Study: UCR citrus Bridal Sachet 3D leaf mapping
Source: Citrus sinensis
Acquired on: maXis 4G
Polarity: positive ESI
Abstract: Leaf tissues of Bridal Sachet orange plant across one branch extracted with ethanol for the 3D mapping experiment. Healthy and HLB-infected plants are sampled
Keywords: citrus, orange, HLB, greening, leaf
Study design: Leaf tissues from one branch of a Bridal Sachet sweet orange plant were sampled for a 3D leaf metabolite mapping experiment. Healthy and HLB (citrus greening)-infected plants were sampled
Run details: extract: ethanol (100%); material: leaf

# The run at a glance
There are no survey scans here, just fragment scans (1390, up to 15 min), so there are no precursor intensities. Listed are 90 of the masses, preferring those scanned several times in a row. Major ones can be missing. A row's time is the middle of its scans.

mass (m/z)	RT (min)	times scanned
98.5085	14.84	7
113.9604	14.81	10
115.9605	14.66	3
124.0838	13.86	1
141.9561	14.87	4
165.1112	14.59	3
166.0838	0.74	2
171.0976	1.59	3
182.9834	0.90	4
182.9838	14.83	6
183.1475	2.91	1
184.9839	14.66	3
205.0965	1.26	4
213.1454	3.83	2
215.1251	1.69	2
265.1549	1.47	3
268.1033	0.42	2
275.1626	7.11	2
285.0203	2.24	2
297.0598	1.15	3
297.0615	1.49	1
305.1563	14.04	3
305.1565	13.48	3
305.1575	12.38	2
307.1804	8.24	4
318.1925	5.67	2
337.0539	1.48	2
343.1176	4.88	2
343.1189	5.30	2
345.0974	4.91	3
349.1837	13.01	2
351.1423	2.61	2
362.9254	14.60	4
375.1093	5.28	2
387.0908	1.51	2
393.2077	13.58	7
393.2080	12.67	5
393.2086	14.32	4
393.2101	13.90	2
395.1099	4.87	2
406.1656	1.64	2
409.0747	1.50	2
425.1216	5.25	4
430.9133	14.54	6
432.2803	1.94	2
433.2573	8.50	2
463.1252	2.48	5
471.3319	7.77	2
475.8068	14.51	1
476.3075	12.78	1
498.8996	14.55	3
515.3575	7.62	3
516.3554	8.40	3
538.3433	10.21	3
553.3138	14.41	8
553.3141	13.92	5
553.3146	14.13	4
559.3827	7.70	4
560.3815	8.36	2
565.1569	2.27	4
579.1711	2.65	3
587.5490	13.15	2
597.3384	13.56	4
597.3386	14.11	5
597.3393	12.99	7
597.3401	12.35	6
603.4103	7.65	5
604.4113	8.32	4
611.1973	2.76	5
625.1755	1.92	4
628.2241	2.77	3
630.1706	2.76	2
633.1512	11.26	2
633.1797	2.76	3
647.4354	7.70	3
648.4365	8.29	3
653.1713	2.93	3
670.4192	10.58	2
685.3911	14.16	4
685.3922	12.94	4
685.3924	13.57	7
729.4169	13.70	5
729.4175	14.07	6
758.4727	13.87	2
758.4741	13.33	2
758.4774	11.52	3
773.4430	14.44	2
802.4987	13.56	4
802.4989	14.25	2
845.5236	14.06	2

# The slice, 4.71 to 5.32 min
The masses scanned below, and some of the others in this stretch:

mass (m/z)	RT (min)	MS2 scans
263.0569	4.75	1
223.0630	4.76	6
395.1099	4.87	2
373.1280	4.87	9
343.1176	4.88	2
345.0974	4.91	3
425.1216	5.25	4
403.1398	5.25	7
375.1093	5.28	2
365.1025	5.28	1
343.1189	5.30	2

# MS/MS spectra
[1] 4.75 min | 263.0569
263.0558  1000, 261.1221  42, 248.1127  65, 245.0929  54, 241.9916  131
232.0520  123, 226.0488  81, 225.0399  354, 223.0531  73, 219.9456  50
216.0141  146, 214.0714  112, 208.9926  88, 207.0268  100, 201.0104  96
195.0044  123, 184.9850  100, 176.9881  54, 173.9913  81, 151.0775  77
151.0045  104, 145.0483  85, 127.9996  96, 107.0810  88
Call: Reads as siloxane background ion. This scan alone may not settle the call.

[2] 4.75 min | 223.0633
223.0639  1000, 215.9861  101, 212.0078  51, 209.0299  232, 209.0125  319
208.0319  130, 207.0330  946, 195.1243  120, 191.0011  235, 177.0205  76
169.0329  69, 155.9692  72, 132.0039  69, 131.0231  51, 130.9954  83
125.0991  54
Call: Reads as siloxane background ion. This scan alone may not settle the call.

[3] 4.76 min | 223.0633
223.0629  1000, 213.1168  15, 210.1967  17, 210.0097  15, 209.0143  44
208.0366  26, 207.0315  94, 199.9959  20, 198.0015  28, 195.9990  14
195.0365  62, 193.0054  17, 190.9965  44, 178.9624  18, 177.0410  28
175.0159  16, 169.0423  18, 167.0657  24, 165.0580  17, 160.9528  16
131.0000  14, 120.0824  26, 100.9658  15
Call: Reads as siloxane background ion. This scan alone may not settle the call.

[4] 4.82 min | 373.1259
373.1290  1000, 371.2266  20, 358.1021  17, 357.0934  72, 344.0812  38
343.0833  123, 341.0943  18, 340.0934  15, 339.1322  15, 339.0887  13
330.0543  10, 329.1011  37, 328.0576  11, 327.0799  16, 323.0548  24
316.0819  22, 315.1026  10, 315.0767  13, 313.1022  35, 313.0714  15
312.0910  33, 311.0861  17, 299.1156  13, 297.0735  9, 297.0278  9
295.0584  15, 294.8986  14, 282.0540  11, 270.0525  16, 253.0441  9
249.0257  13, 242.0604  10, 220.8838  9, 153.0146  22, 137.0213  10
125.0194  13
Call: C20H21O7+; most likely C20H20O7 as [M+H]+. No structure assigned.

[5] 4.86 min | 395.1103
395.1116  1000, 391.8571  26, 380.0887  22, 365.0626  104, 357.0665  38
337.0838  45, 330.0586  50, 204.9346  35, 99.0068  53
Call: Elutes with scan 4, and the two masses fit one molecule, C20H20O7, as [M+H]+ there and [M+Na]+ here. The ion is then C20H20NaO7+.

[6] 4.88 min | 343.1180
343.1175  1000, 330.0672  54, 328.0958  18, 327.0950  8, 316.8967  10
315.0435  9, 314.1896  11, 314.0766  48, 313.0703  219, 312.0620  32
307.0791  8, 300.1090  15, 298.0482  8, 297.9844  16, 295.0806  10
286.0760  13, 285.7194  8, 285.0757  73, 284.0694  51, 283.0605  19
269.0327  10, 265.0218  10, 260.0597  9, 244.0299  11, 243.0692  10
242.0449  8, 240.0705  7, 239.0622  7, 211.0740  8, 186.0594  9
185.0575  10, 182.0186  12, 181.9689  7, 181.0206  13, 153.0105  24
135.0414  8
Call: C19H19O6+; most likely C19H18O6 as [M+H]+. No structure assigned.
Assigned peaks:
- 185.0575 C12H9O2+ (C7H10O4 lost)
- 283.0605 C16H11O5+ (C3H8O lost)
- 285.0757 C16H13O5+ (C3H6O lost)
- 313.0703 C17H13O6+ (C2H6 lost)
- 343.1175 C19H19O6+ precursor

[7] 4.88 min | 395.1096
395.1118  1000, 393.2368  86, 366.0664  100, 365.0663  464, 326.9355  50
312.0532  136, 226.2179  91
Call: Elutes with scan 4, and the two masses fit one molecule, C20H20O7, as [M+H]+ there and [M+Na]+ here. So this ion is probably C20H20NaO7+.

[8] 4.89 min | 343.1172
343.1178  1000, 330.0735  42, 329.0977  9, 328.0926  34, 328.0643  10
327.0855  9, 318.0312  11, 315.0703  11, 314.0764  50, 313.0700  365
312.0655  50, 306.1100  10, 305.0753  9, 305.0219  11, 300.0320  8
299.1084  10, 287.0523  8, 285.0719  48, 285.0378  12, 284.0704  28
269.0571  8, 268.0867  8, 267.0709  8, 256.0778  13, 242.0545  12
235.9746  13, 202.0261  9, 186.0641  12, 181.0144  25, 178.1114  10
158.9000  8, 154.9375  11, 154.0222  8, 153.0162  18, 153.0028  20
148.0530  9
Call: C19H19O6+; most likely C19H18O6 as [M+H]+. No structure assigned. This scan alone may not settle the call.
Assigned peaks:
- 153.0162 C7H5O4+ (C12H14O2 lost)
- 313.0700 C17H13O6+ (C2H6 lost)
- 343.1178 C19H19O6+ precursor
Candidates for C19H18O6 [M+H]+, with the chance of each:
- 6-Demethoxytangeretin, COc1ccc(-c2cc(=O)c3c(OC)cc(OC)c(OC)c3o2)cc1: 27%
- Scutellarein tetramethyl ether, COc1ccc(-c2cc(=O)c3c(OC)c(OC)c(OC)cc3o2)cc1: 3%
- something else: 70%

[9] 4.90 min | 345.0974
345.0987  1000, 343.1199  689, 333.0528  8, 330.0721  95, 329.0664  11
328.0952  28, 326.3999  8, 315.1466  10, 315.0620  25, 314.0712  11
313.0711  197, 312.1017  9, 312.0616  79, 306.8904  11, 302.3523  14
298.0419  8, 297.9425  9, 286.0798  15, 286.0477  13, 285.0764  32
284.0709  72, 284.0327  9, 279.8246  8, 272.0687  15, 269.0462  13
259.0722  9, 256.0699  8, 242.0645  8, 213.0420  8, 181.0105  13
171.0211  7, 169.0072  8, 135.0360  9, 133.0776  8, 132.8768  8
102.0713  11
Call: Composition C18H17O7+; not identified further.

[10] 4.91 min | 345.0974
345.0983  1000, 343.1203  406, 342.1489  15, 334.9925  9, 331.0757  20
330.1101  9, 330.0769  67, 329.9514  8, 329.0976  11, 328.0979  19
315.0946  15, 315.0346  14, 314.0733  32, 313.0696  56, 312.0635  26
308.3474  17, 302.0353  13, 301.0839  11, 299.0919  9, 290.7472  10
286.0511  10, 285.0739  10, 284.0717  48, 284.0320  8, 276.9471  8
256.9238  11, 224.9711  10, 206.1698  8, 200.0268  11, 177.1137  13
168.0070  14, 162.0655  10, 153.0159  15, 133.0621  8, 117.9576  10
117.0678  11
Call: Composition C18H17O7+; not identified further. This scan alone may not settle the call.

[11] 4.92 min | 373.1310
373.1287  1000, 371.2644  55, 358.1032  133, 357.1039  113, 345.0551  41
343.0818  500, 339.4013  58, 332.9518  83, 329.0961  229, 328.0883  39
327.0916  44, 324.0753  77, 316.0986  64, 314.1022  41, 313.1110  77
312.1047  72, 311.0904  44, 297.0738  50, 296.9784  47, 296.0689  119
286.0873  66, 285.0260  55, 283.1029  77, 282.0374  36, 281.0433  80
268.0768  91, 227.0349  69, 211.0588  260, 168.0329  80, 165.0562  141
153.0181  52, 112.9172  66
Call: Best ion formula, uncertain: C20H21O7+. This scan alone may not settle the call.

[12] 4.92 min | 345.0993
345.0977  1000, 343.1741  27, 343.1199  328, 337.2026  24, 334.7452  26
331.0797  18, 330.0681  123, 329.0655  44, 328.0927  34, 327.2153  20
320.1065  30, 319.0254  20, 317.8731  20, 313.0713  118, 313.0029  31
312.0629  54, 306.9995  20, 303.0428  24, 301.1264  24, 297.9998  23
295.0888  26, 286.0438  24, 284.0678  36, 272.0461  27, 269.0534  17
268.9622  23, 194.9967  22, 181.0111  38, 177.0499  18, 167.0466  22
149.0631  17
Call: Composition C18H17O7+; not identified further. This scan alone may not settle the call.

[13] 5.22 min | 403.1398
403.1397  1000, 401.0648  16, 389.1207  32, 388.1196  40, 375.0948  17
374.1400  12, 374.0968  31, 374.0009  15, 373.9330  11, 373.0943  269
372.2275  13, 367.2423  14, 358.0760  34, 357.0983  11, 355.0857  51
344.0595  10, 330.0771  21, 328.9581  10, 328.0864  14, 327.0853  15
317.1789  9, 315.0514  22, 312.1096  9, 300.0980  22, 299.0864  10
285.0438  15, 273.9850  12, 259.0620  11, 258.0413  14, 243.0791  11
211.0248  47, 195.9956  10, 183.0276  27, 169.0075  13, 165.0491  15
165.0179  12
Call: Composition C21H23O8+; not identified further.

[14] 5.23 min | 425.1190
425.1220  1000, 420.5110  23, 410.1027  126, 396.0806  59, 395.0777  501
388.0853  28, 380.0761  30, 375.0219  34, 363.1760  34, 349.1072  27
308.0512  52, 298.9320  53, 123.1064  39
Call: Composition C21H22NaO8+; not identified further. This scan alone may not settle the call.

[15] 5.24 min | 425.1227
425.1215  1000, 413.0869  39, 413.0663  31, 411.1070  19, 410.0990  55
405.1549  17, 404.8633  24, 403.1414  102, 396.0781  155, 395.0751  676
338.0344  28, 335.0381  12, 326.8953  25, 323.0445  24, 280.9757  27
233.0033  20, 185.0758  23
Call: C21H22NaO8+; most likely C21H22O8 as [M+Na]+. No structure assigned. Likely class: Flavonoids. This scan alone may not settle the call.
Assigned peaks:
- 395.0751 C19H16NaO8+ (C2H6 lost)
- 425.1215 C21H22NaO8+ precursor

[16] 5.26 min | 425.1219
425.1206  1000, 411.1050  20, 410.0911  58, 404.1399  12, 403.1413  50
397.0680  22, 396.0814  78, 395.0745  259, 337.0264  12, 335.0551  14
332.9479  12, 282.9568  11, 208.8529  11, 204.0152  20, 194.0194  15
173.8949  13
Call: C21H22NaO8+; most likely C21H22O8 as [M+Na]+. No structure assigned. Likely class: Flavonoids. This scan alone may not settle the call.
Assigned peaks:
- 395.0745 C19H16NaO8+ (C2H6 lost)
- 411.1050 C20H20NaO8+ (CH2 lost)
- 425.1206 C21H22NaO8+ precursor

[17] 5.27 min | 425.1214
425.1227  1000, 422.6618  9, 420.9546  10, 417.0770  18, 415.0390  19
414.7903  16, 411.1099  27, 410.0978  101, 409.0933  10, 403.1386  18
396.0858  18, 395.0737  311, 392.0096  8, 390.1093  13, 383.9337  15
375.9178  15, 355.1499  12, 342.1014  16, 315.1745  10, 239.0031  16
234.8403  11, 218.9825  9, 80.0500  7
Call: C21H22NaO8+; most likely C21H22O8 as [M+Na]+. No structure assigned. Likely class: Flavonoids. This scan alone may not settle the call.
Assigned peaks:
- 395.0737 C19H16NaO8+ (C2H6 lost)
- 425.1227 C21H22NaO8+ precursor

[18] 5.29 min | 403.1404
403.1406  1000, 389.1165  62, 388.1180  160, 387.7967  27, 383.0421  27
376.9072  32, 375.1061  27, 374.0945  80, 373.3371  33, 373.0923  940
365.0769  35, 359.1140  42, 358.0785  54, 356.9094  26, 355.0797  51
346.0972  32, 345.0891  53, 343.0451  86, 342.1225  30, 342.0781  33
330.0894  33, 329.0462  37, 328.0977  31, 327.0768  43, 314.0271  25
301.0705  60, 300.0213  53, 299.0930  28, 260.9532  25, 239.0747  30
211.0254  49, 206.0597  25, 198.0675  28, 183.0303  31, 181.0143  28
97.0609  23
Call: Appears at about the same time as scan 15, and together they fit one molecule, C21H22O8, as [M+Na]+ there and [M+H]+ here. The ion is then C21H23O8+.
Assigned peaks:
- 301.0705 C16H13O6+ (C5H10O2 lost)
- 355.0797 C19H15O7+
- 359.1140 C19H19O7+ (C2H4O lost)
- 373.0923 C19H17O8+ (C2H6 lost)
- 403.1406 C21H23O8+ precursor
Candidates for C21H22O8 [M+H]+, with the chance of each:
- Nobiletin, COc1ccc(-c2cc(=O)c3c(OC)c(OC)c(OC)c(OC)c3o2)cc1OC: 7%
- COc1ccc(OC)c(-c2cc(=O)c3c(OC)c(OC)c(OC)c(OC)c3o2)c1: 4%
- Hexamethylquercetagetin, COc1ccc(-c2oc3cc(OC)c(OC)c(OC)c3c(=O)c2OC)cc1OC: 4%
- something else: 85%

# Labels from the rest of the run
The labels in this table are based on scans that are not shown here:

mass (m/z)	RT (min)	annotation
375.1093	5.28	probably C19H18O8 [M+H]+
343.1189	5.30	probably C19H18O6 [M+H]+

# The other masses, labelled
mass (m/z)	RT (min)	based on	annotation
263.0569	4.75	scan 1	probably a siloxane background ion
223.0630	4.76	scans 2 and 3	probably a siloxane background ion
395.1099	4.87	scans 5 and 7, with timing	probably [M+Na]+ of the molecule that gives 373.1280 (C20H20O7)
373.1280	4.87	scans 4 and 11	probably C20H20O7 [M+H]+
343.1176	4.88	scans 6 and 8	probably C19H18O6 [M+H]+
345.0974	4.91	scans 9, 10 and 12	probably C18H17O7+
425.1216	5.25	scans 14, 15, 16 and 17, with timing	probably [M+Na]+ of the molecule that gives 403.1398 (C21H22O8)
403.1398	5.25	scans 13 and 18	probably C21H22O8 [M+H]+
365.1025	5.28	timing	probably [M+Na]+ of the molecule that gives 343.1189 (C19H18O6)

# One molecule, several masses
- At 4.87 min, 2 masses probably come from one molecule, C20H20O7: 373.1280 [M+H]+ and 395.1099 [M+Na]+.
- At 5.25 min, 2 masses probably come from one molecule, C21H22O8: 403.1398 [M+H]+ and 425.1216 [M+Na]+.
- At 5.30 min, 2 masses probably come from one molecule, C19H18O6: 343.1189 [M+H]+ and 365.1025 [M+Na]+.